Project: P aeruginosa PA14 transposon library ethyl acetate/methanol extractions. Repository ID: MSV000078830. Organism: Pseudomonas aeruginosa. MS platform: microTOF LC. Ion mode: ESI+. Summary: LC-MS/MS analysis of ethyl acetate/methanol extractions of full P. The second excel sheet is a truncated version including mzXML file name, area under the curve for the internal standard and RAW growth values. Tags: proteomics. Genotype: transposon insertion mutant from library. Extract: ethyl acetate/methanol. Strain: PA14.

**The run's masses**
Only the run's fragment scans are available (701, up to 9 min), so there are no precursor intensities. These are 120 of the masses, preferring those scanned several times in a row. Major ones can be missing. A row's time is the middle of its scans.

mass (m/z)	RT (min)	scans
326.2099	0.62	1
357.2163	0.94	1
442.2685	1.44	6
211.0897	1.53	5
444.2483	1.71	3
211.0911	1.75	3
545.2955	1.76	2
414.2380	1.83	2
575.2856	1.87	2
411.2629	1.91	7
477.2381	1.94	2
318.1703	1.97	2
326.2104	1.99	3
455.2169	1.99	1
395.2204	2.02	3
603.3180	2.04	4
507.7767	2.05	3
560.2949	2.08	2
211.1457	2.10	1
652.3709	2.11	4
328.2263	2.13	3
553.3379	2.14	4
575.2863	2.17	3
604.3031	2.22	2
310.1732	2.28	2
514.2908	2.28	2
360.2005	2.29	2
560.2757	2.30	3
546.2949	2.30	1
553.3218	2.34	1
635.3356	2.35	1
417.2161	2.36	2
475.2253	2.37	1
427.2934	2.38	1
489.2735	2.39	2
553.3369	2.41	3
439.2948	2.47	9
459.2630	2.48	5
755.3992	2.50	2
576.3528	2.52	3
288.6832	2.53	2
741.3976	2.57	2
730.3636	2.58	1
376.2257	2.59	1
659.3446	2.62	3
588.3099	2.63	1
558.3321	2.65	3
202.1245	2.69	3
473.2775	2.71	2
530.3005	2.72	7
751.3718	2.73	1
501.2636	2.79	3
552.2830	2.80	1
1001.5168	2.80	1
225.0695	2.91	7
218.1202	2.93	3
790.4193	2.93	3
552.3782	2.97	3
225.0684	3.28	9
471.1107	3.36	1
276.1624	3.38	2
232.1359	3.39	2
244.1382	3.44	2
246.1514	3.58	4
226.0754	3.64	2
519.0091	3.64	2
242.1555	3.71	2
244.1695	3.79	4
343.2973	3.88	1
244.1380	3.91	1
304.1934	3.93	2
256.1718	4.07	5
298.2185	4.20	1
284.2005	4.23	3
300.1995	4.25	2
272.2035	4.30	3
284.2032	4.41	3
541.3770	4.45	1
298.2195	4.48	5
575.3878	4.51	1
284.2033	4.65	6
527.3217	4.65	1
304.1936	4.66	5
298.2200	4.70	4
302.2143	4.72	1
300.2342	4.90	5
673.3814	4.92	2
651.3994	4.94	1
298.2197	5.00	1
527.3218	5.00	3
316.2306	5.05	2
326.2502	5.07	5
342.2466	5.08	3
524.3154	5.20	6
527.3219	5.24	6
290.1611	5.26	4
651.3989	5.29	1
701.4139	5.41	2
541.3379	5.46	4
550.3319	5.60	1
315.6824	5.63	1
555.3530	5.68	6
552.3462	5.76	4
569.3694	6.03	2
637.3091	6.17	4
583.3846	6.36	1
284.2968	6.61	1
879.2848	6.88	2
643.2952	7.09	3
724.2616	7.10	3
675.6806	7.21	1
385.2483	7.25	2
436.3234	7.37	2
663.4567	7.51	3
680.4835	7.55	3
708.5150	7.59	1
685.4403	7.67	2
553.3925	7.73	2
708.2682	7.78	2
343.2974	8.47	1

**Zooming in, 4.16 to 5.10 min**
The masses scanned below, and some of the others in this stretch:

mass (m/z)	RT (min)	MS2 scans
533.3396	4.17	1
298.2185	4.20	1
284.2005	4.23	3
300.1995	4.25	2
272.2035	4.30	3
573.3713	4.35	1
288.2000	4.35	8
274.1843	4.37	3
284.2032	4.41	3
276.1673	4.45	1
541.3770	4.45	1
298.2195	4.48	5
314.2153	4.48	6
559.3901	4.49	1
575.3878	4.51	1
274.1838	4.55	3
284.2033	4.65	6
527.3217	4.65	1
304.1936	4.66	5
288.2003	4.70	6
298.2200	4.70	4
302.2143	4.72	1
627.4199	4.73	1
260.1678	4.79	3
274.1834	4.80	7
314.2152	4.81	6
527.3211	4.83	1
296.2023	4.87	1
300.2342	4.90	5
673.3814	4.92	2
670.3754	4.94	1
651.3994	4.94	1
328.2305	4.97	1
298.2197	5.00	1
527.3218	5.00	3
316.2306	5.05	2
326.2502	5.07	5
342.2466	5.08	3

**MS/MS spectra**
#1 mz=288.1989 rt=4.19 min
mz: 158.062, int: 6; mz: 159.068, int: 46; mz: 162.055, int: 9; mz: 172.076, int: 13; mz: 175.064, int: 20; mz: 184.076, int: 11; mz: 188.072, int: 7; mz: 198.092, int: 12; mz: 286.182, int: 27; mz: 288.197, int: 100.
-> Ion formula C18H26NO2+; adduct and structure open. Class: Quinolines and derivatives.
Peak formulas, by exact mass: 158.062: C10H8NO+ loss of C8H18O; 162.055: C9H8NO2+ loss of C9H18; 172.076: C11H10NO+ loss of C7H16O; 188.072: C11H10NO2+ loss of C7H16; 288.197: precursor

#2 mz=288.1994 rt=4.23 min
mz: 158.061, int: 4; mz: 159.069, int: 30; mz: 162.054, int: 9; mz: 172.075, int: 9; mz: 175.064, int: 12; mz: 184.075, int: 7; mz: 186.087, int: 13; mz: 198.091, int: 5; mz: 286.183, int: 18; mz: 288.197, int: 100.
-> Ion formula C18H26NO2+; adduct and structure open.
Peak formulas, by exact mass: 158.061: C10H8NO+ loss of C8H18O; 162.054: C9H8NO2+ loss of C9H18; 172.075: C11H10NO+ loss of C7H16O; 288.197: precursor

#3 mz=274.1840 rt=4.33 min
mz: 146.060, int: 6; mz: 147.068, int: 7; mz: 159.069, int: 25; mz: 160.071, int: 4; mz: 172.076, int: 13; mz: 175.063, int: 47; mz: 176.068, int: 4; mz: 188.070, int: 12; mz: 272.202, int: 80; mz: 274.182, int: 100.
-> Ion C17H24NO2+, likely [M+H]+ of C17H23NO2; structure open. Class: Quinolines and derivatives.
Ranked candidates for C17H23NO2 [M+H]+: 1-hydroxy-2-octylquinolin-4-one, CCCCCCCCc1cc(=O)c2ccccc2n1O 0.11; 3-hydroxy-2-octyl-1H-quinolin-4-one, CCCCCCCCc1nc2ccccc2c(O)c1O (in silico) 0.11; 2-heptyl-1-methoxy-4(1H)-quinolinone, CCCCCCCc1cc(=O)c2ccccc2n1OC 0.07; CCCCCCCc1[nH]c2ccccc2c(=O)c1OC (in silico) 0.03; not listed 0.68
Peak formulas, by exact mass: 146.060: C9H8NO+ loss of C8H16O; 172.076: C11H10NO+ loss of C6H14O; 188.070: C11H10NO2+ loss of C6H14; 274.182: precursor

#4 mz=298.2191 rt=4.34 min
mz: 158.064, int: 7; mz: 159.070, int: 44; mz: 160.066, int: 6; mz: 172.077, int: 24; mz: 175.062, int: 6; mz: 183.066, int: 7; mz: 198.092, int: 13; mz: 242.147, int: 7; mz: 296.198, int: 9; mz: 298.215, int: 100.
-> Best ion formula, uncertain: C20H28NO+.

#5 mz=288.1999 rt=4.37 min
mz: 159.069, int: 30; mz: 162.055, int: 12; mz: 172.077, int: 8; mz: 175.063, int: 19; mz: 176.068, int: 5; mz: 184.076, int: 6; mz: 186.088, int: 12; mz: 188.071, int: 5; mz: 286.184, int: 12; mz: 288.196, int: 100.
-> Ion formula C18H26NO2+; adduct and structure open.
Peak formulas, by exact mass: 162.055: C9H8NO2+ loss of C9H18; 172.077: C11H10NO+ loss of C7H16O; 188.071: C11H10NO2+ loss of C7H16; 288.196: precursor

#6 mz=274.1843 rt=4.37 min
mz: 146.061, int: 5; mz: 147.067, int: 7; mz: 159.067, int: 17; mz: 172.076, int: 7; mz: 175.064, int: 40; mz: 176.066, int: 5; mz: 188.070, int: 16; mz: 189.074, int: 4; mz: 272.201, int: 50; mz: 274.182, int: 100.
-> Ion C17H24NO2+, likely [M+H]+ of C17H23NO2; structure open. Class: Quinolines and derivatives.
Ranked candidates for C17H23NO2 [M+H]+: 1-hydroxy-2-octylquinolin-4-one, CCCCCCCCc1cc(=O)c2ccccc2n1O 0.11; 3-hydroxy-2-octyl-1H-quinolin-4-one, CCCCCCCCc1nc2ccccc2c(O)c1O (in silico) 0.11; 2-heptyl-1-methoxy-4(1H)-quinolinone, CCCCCCCc1cc(=O)c2ccccc2n1OC 0.07; CCCCCCCc1[nH]c2ccccc2c(=O)c1OC (in silico) 0.03; not listed 0.68
Peak formulas, by exact mass: 146.061: C9H8NO+ loss of C8H16O; 172.076: C11H10NO+ loss of C6H14O; 188.070: C11H10NO2+ loss of C6H14; 274.182: precursor

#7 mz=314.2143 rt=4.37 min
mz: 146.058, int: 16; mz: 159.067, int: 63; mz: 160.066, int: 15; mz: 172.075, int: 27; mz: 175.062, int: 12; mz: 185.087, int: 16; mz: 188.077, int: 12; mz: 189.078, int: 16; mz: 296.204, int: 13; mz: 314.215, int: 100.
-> Best ion formula, uncertain: C20H28NO2+.
Peak formulas, by exact mass: 172.075: C11H10NO+ loss of C9H18O; 296.204: C20H26NO+ loss of H2O; 314.215: precursor

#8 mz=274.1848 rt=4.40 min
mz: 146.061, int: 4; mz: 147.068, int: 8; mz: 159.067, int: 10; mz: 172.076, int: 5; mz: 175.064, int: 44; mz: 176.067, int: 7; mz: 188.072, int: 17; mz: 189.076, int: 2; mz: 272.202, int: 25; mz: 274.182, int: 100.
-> Ion C17H24NO2+, likely [M+H]+ of C17H23NO2; structure open.
Ranked candidates for C17H23NO2 [M+H]+: 1-hydroxy-2-octylquinolin-4-one, CCCCCCCCc1cc(=O)c2ccccc2n1O 0.11; 3-hydroxy-2-octyl-1H-quinolin-4-one, CCCCCCCCc1nc2ccccc2c(O)c1O (in silico) 0.11; 2-heptyl-1-methoxy-4(1H)-quinolinone, CCCCCCCc1cc(=O)c2ccccc2n1OC 0.07; CCCCCCCc1[nH]c2ccccc2c(=O)c1OC (in silico) 0.03; not listed 0.68
Peak formulas, by exact mass: 146.061: C9H8NO+ loss of C8H16O; 172.076: C11H10NO+ loss of C6H14O; 188.072: C11H10NO2+ loss of C6H14; 274.182: precursor

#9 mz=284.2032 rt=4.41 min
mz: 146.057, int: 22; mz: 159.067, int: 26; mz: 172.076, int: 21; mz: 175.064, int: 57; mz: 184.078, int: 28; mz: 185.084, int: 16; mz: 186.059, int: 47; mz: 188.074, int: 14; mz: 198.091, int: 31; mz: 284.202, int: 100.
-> Likely calcium adduct ion: CaC13H30N3O+.

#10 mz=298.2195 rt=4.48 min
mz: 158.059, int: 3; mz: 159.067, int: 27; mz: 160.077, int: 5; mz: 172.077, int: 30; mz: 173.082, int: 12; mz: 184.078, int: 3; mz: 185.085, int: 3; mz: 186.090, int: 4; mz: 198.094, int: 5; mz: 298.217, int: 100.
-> Tentatively CCCCCCCCC=CCc1cc(=O)c2ccccc2[nH]1 or a related isomer (C20H27NO, [M+H]+). Class: Quinolines and derivatives.
Peak formulas, by exact mass: 158.059: C10H8NO+ loss of C10H20; 160.077: C10H10NO+ loss of C10H18; 172.077: C11H10NO+ loss of C9H18; 186.090: C12H12NO+ loss of C8H16; 298.217: precursor

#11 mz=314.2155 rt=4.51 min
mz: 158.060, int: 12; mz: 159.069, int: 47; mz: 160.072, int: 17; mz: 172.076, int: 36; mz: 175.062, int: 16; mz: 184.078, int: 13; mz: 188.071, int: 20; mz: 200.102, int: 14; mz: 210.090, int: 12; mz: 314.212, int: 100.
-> Ion C20H28NO2+, likely [M+H]+ of C20H27NO2; structure open. Class: Quinolines and derivatives.
Peak formulas, by exact mass: 158.060: C10H8NO+ loss of C10H20O; 172.076: C11H10NO+ loss of C9H18O; 188.071: C11H10NO2+ loss of C9H18; 314.212: precursor

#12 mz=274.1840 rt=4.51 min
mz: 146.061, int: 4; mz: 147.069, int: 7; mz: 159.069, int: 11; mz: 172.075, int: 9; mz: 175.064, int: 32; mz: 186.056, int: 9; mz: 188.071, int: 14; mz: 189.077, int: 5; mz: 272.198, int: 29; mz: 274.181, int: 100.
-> Ion C17H24NO2+, likely [M+H]+ of C17H23NO2; structure open. Class: Quinolines and derivatives.
Ranked candidates for C17H23NO2 [M+H]+: 1-hydroxy-2-octylquinolin-4-one, CCCCCCCCc1cc(=O)c2ccccc2n1O 0.11; 3-hydroxy-2-octyl-1H-quinolin-4-one, CCCCCCCCc1nc2ccccc2c(O)c1O (in silico) 0.11; 2-heptyl-1-methoxy-4(1H)-quinolinone, CCCCCCCc1cc(=O)c2ccccc2n1OC 0.07; CCCCCCCc1[nH]c2ccccc2c(=O)c1OC (in silico) 0.03; not listed 0.68
Peak formulas, by exact mass: 146.061: C9H8NO+ loss of C8H16O; 172.075: C11H10NO+ loss of C6H14O; 188.071: C11H10NO2+ loss of C6H14; 274.181: precursor

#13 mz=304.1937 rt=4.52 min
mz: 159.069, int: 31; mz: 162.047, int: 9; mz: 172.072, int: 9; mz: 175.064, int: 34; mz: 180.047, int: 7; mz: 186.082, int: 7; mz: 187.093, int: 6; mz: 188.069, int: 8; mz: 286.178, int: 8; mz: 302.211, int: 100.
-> Best ion formula, uncertain: C18H26NO3+. A better scan would help confirm this.

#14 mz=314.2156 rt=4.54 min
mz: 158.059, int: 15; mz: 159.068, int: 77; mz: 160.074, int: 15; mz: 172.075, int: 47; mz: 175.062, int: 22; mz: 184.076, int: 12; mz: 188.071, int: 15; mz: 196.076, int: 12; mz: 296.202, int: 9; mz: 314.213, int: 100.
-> Ion C20H28NO2+, likely [M+H]+ of C20H27NO2; structure open.
Peak formulas, by exact mass: 158.059: C10H8NO+ loss of C10H20O; 172.075: C11H10NO+ loss of C9H18O; 184.076: C12H10NO+ loss of C8H18O; 188.071: C11H10NO2+ loss of C9H18; 296.202: C20H26NO+ loss of H2O; 314.213: precursor

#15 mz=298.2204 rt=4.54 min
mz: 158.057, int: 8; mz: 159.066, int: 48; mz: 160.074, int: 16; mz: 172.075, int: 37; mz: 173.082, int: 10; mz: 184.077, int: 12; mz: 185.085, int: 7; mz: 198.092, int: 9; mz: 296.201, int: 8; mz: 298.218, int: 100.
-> Best ion formula, uncertain: C20H28NO+. A better scan would help confirm this.
Peak formulas, by exact mass: 160.074: C10H10NO+ loss of C10H18; 172.075: C11H10NO+ loss of C9H18; 184.077: C12H10NO+ loss of C8H18; 198.092: C13H12NO+ loss of C7H16; 298.218: precursor

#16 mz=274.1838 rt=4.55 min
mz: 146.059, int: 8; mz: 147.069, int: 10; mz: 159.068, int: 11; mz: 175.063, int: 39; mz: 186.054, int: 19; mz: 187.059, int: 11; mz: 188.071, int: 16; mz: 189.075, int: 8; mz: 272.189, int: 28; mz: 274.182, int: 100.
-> Likely calcium adduct ion: CaC16H28N+.

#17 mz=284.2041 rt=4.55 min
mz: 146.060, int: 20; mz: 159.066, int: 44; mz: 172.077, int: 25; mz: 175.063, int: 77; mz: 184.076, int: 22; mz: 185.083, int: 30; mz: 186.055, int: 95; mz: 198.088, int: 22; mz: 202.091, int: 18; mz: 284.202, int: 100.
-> Ion C19H26NO+, likely [M+H]+ of C19H25NO; structure open. Some main peaks are unassigned, so the spectrum may be mixed.

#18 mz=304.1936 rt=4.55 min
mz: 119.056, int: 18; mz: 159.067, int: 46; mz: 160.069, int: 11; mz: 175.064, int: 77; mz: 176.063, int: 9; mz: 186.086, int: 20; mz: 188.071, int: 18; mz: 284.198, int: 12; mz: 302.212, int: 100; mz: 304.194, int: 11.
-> Ion formula C18H26NO3+; adduct and structure open. Class: Quinolines and derivatives. A better scan would help confirm this.
Peak formulas, by exact mass: 188.071: C11H10NO2+ loss of C7H16O

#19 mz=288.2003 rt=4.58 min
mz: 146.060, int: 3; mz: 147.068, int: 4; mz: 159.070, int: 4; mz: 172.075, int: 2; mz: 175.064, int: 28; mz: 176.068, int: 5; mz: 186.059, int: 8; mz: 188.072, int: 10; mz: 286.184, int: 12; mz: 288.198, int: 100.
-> Likely calcium adduct ion: CaC17H30N+.

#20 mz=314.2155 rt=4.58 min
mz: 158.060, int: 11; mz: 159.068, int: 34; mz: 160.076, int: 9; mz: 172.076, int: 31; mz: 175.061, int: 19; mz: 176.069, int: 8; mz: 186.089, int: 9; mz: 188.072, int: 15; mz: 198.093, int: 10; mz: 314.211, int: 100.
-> Best ion formula, uncertain: C20H28NO2+.
Ranked candidates for C20H27NO2 [M+H]+: 1-hydroxy-2-[(Z)-undec-4-enyl]quinolin-4-one, CCCCCCC=CCCCc1cc(=O)c2ccccc2n1O 0.07; 1-methoxy-3-methyl-2-[(E)-non-2-enyl]quinolin-4-one, CCCCCCC=CCc1c(C)c(=O)c2ccccc2n1OC 0.05; not listed 0.88
Peak formulas, by exact mass: 158.060: C10H8NO+ loss of C10H20O; 160.076: C10H10NO+ loss of C10H18O; 172.076: C11H10NO+ loss of C9H18O; 176.069: C10H10NO2+ loss of C10H18; 188.072: C11H10NO2+ loss of C9H18; 198.093: C13H12NO+ loss of C7H16O; 314.211: precursor

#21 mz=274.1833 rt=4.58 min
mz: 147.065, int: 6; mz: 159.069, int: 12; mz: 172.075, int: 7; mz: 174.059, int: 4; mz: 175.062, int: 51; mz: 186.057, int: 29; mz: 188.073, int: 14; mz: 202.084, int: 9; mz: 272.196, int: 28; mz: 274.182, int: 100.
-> Likely calcium adduct ion: CaC16H28N+.

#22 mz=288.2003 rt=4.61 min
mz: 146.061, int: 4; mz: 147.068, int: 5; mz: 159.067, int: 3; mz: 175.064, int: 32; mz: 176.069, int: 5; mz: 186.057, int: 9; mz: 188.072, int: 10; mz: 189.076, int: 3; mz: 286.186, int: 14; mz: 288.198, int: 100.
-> Likely magnesium adduct ion: MgC14H29N2ONa+.

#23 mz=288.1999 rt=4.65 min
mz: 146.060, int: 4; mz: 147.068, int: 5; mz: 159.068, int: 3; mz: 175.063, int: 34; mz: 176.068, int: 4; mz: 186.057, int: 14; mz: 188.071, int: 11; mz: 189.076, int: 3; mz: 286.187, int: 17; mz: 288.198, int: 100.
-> Likely magnesium adduct ion: MgC14H29N2ONa+.

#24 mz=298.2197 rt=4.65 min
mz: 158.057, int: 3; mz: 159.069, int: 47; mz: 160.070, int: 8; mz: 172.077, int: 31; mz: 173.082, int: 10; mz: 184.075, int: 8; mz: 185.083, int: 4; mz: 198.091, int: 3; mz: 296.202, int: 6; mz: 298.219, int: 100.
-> Tentatively CCCCCCCCC=CCc1cc(=O)c2ccccc2[nH]1 or a related isomer (C20H27NO, [M+H]+).
Peak formulas, by exact mass: 172.077: C11H10NO+ loss of C9H18; 184.075: C12H10NO+ loss of C8H18; 198.091: C13H12NO+ loss of C7H16; 298.219: precursor

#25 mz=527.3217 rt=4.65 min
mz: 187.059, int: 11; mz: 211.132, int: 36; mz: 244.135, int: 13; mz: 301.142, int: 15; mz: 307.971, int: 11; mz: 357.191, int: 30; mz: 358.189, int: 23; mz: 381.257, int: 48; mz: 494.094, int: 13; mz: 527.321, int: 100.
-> Tentatively Rha-C10-C10, CCCCCCCC(CC(=O)O)OC(=O)CC(CCCCCCC)OC1OC(C)C(O)C(O)C1O or a related isomer (C26H48O9, [M+Na]+).
Peak formulas, by exact mass: 381.257: C20H38NaO5+ loss of C6H10O4; 527.321: precursor

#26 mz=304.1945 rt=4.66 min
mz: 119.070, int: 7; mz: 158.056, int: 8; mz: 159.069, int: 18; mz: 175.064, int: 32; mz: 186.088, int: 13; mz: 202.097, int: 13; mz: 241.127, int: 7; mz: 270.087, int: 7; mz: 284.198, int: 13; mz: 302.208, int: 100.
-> Best ion formula, uncertain: C18H26NO3+. A better scan would help confirm this. Some main peaks are unassigned, so the spectrum may be mixed.

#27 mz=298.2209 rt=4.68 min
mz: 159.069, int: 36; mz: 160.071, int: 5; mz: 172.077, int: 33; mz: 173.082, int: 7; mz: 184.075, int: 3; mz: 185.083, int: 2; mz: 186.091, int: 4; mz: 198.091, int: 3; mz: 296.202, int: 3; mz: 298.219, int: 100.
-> Tentatively CCCCCCCCC=CCc1cc(=O)c2ccccc2[nH]1 or a related isomer (C20H27NO, [M+H]+). Class: Quinolines and derivatives.
Peak formulas, by exact mass: 172.077: C11H10NO+ loss of C9H18; 184.075: C12H10NO+ loss of C8H18; 186.091: C12H12NO+ loss of C8H16; 198.091: C13H12NO+ loss of C7H16; 298.219: precursor

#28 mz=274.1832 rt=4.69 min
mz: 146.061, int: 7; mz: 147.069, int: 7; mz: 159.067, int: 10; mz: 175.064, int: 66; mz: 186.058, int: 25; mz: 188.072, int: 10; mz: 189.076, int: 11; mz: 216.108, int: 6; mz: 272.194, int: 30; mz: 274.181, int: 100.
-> Ion C17H24NO2+, likely [M+H]+ of C17H23NO2; structure open. Class: Quinolines and derivatives.
Ranked candidates for C17H23NO2 [M+H]+: 1-hydroxy-2-octylquinolin-4-one, CCCCCCCCc1cc(=O)c2ccccc2n1O 0.12; 3-hydroxy-2-octyl-1H-quinolin-4-one, CCCCCCCCc1nc2ccccc2c(O)c1O (in silico) 0.09; 4-hydroxy-3-octyl-1H-quinolin-2-one, CCCCCCCCc1c(O)c2ccccc2[nH]c1=O 0.05; 2-heptyl-1-methoxy-4(1H)-quinolinone, CCCCCCCc1cc(=O)c2ccccc2n1OC 0.04; not listed 0.70
Peak formulas, by exact mass: 146.061: C9H8NO+ loss of C8H16O; 188.072: C11H10NO2+ loss of C6H14; 274.181: precursor

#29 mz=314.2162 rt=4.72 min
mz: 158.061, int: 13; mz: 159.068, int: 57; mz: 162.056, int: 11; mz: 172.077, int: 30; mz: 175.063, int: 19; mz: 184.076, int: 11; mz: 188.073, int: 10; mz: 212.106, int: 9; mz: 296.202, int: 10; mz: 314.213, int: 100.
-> Ion C20H28NO2+, likely [M+H]+ of C20H27NO2; structure open. Class: Quinolines and derivatives.
Peak formulas, by exact mass: 158.061: C10H8NO+ loss of C10H20O; 162.056: C9H8NO2+ loss of C11H20; 172.077: C11H10NO+ loss of C9H18O; 184.076: C12H10NO+ loss of C8H18O; 212.106: C14H14NO+ loss of C6H14O; 296.202: C20H26NO+ loss of H2O; 314.213: precursor

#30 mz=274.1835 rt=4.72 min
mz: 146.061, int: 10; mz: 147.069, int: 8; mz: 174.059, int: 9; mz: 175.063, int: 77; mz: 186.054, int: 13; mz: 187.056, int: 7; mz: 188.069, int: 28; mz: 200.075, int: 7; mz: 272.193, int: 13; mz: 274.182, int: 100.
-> Likely calcium adduct ion: CaC16H28N+.

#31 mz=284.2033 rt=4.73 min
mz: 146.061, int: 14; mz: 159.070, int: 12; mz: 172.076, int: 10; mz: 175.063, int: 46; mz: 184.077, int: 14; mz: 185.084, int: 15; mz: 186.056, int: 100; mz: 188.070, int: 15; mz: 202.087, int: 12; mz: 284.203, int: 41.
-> Best ion formula, uncertain: C19H26NO+. A better scan would help confirm this. Some main peaks are unassigned, so the spectrum may be mixed.

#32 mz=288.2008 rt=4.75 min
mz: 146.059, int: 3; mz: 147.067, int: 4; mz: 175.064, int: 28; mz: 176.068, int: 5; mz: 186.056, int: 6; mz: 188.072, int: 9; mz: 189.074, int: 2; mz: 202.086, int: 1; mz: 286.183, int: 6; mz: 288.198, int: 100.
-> Likely magnesium adduct ion: MgC14H29N2ONa+.

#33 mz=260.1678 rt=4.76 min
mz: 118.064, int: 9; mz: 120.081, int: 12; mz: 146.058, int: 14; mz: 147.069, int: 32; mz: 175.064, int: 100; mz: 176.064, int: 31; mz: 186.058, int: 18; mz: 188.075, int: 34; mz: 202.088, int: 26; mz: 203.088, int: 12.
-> Ion C16H22NO2+, likely [M+H]+ of C16H21NO2; structure open.
Ranked candidates for C16H21NO2 [M+H]+: 2-heptyl-3-hydroxy-4(1H)-Quinolone, CCCCCCCc1nc2ccccc2c(O)c1O 0.37; not listed 0.63
Peak formulas, by exact mass: 118.064: C8H8N+ loss of C8H14O2; 120.081: C8H10N+ loss of C8H12O2; 202.088: C12H12NO2+ loss of C4H10

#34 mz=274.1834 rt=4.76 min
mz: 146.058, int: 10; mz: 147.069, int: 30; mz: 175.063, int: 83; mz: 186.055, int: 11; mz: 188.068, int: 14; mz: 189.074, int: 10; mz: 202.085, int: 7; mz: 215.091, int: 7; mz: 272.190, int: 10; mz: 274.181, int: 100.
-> Best ion formula, uncertain: C17H24NO2+. A better scan would help confirm this.
Ranked candidates for C17H23NO2 [M+H]+: 3-hydroxy-2-octyl-1H-quinolin-4-one, CCCCCCCCc1nc2ccccc2c(O)c1O (in silico) 0.08; 1-hydroxy-2-octylquinolin-4-one, CCCCCCCCc1cc(=O)c2ccccc2n1O 0.04; not listed 0.88
Peak formulas, by exact mass: 146.058: C9H8NO+ loss of C8H16O; 202.085: C12H12NO2+ loss of C5H12; 274.181: precursor

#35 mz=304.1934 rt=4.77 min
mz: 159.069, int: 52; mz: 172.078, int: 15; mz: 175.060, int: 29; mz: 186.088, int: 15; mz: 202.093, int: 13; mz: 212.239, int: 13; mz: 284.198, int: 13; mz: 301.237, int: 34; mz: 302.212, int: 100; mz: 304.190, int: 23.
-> Best ion formula, uncertain: C18H26NO3+. A better scan would help confirm this. Some main peaks are unassigned, so the spectrum may be mixed.

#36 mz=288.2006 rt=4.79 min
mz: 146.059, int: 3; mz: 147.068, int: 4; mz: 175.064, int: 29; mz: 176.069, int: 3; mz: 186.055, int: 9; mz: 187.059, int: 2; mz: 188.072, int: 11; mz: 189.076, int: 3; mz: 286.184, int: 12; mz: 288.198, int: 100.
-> Likely calcium adduct ion: CaC17H30N+.

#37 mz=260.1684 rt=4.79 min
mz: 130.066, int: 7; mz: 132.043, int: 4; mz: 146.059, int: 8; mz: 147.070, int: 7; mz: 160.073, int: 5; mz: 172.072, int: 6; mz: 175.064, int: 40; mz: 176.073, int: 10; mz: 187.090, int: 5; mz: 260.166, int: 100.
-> Likely calcium adduct ion: CaC15H26N+. A better scan would help confirm this.

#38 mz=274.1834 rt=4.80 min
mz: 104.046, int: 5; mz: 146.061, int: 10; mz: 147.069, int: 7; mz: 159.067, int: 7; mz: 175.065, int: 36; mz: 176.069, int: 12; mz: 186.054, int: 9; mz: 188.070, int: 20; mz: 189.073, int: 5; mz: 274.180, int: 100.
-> Best ion formula, uncertain: C17H24NO2+. A better scan would help confirm this.

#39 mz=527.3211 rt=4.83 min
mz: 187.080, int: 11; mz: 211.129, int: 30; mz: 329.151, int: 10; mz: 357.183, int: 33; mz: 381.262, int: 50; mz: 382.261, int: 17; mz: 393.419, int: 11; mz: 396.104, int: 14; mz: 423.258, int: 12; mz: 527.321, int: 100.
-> Tentatively Rha-C10-C10, CCCCCCCC(CC(=O)O)OC(=O)CC(CCCCCCC)OC1OC(C)C(O)C(O)C1O or a related isomer (C26H48O9, [M+Na]+).

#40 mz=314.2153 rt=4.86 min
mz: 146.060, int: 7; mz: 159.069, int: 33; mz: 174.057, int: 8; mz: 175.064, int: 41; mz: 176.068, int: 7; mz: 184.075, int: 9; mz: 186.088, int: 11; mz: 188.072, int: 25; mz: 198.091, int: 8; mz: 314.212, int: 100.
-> Ion C20H28NO2+, likely [M+H]+ of C20H27NO2; structure open.
Peak formulas, by exact mass: 146.060: C9H8NO+ loss of C11H20O; 174.057: C10H8NO2+ loss of C10H20; 184.075: C12H10NO+ loss of C8H18O; 188.072: C11H10NO2+ loss of C9H18; 198.091: C13H12NO+ loss of C7H16O; 314.212: precursor

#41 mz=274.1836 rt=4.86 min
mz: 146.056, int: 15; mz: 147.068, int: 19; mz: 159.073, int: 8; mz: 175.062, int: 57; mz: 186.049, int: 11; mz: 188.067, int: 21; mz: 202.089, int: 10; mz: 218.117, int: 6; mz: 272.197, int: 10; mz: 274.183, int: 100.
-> Ion C17H24NO2+, likely [M+H]+ of C17H23NO2; structure open. A better scan would help confirm this.
Ranked candidates for C17H23NO2 [M+H]+: 1-hydroxy-2-octylquinolin-4-one, CCCCCCCCc1cc(=O)c2ccccc2n1O 0.08; 3-hydroxy-2-octyl-1H-quinolin-4-one, CCCCCCCCc1nc2ccccc2c(O)c1O (in silico) 0.07; 4-hydroxy-3-octyl-1H-quinolin-2-one, CCCCCCCCc1c(O)c2ccccc2[nH]c1=O 0.03; 2-heptyl-1-methoxy-4(1H)-quinolinone, CCCCCCCc1cc(=O)c2ccccc2n1OC 0.03; not listed 0.79
Peak formulas, by exact mass: 202.089: C12H12NO2+ loss of C5H12; 218.117: C13H16NO2+ loss of C4H8; 274.183: precursor

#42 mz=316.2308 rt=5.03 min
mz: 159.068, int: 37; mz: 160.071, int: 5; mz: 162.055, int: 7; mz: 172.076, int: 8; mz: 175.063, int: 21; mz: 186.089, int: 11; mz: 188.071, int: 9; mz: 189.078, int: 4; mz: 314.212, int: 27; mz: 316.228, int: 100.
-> Ion C20H30NO2+, likely [M+H]+ of C20H29NO2; structure open. Class: Quinolines and derivatives.
Ranked candidates for C20H29NO2 [M+H]+: 1-hydroxy-2-undecylquinolin-4-one, CCCCCCCCCCCc1cc(=O)c2ccccc2n1O 0.46; 3-hydroxy-2-undecyl-1H-quinolin-4-one, CCCCCCCCCCCc1[nH]c2ccccc2c(=O)c1O 0.06; 2-decyl-1-hydroxy-3-methylquinolin-4-one, CCCCCCCCCCc1c(C)c(=O)c2ccccc2n1O 0.04; not listed 0.44
Peak formulas, by exact mass: 162.055: C9H8NO2+ loss of C11H22; 172.076: C11H10NO+ loss of C9H20O; 188.071: C11H10NO2+ loss of C9H20; 316.228: precursor

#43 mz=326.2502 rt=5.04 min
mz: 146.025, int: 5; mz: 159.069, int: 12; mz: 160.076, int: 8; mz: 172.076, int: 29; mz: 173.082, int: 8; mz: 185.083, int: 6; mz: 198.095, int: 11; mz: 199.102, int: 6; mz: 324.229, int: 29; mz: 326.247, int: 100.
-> Ion C22H32NO+, likely [M+H]+ of C22H31NO; structure open. Class: Quinolines and derivatives.
Peak formulas, by exact mass: 160.076: C10H10NO+ loss of C12H22; 172.076: C11H10NO+ loss of C11H22; 326.247: precursor

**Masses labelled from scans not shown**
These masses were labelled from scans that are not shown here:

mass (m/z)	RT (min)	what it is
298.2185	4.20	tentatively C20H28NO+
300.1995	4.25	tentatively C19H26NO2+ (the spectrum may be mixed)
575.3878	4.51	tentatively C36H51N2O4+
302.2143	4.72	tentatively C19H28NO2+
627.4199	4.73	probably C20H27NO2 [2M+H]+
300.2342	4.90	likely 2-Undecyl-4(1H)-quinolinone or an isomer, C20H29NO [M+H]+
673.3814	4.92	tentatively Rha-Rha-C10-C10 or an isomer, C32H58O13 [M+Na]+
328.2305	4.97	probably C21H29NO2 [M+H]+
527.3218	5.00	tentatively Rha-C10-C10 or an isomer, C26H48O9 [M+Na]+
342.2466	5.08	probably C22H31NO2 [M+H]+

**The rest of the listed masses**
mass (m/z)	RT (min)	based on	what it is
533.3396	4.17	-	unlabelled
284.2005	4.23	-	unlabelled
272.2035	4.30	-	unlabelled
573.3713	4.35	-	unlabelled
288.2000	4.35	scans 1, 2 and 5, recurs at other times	C18H26NO2+ (perhaps background, or a peak's tail)
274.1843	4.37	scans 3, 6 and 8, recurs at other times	probably C17H23NO2 [M+H]+ (perhaps background, or a peak's tail)
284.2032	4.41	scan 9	probably a calcium adduct ion
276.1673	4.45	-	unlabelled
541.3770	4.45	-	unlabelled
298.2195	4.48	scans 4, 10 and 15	tentatively CCCCCCCCC=CCc1cc(=O)c2ccccc2[nH]1 or an isomer, C20H27NO [M+H]+
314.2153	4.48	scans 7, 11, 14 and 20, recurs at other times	probably C20H27NO2 [M+H]+ (perhaps background, or a peak's tail)
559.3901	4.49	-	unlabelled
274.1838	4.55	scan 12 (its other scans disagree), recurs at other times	probably C17H23NO2 [M+H]+ (perhaps background, or a peak's tail)
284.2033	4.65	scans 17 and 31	probably C19H25NO [M+H]+ (the spectrum may be mixed)
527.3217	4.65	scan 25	tentatively Rha-C10-C10 or an isomer, C26H48O9 [M+Na]+
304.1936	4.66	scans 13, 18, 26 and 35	tentatively C18H26NO3+
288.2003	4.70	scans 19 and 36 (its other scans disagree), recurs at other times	probably a calcium adduct ion (perhaps background, or a peak's tail)
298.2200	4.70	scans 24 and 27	tentatively CCCCCCCCC=CCc1cc(=O)c2ccccc2[nH]1 or an isomer, C20H27NO [M+H]+
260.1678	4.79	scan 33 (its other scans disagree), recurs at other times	probably C16H21NO2 [M+H]+ (perhaps background, or a peak's tail)
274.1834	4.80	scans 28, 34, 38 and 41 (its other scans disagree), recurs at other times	probably C17H23NO2 [M+H]+ (perhaps background, or a peak's tail)
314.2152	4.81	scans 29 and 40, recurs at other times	probably C20H27NO2 [M+H]+ (perhaps background, or a peak's tail)
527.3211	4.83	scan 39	tentatively Rha-C10-C10 or an isomer, C26H48O9 [M+Na]+
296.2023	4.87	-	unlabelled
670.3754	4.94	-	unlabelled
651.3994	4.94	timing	probably [M+H]+ of the molecule that gives 673.3814 (tentatively Rha-Rha-C10-C10 or an isomer)
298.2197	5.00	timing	probably [M+H-H2O]+ of the molecule that gives 316.2306 (C20H29NO2)
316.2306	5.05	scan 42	probably C20H29NO2 [M+H]+
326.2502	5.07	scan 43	probably C22H31NO [M+H]+

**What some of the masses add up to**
- At 4.92 min, 2 masses probably come from one molecule, tentatively Rha-Rha-C10-C10 or an isomer (C32H58O13): 673.3814 [M+Na]+ and 651.3994 [M+H]+.
- At 5.05 min, 2 masses probably come from one molecule, C20H29NO2: 316.2306 [M+H]+ and 298.2197 [M+H-H2O]+.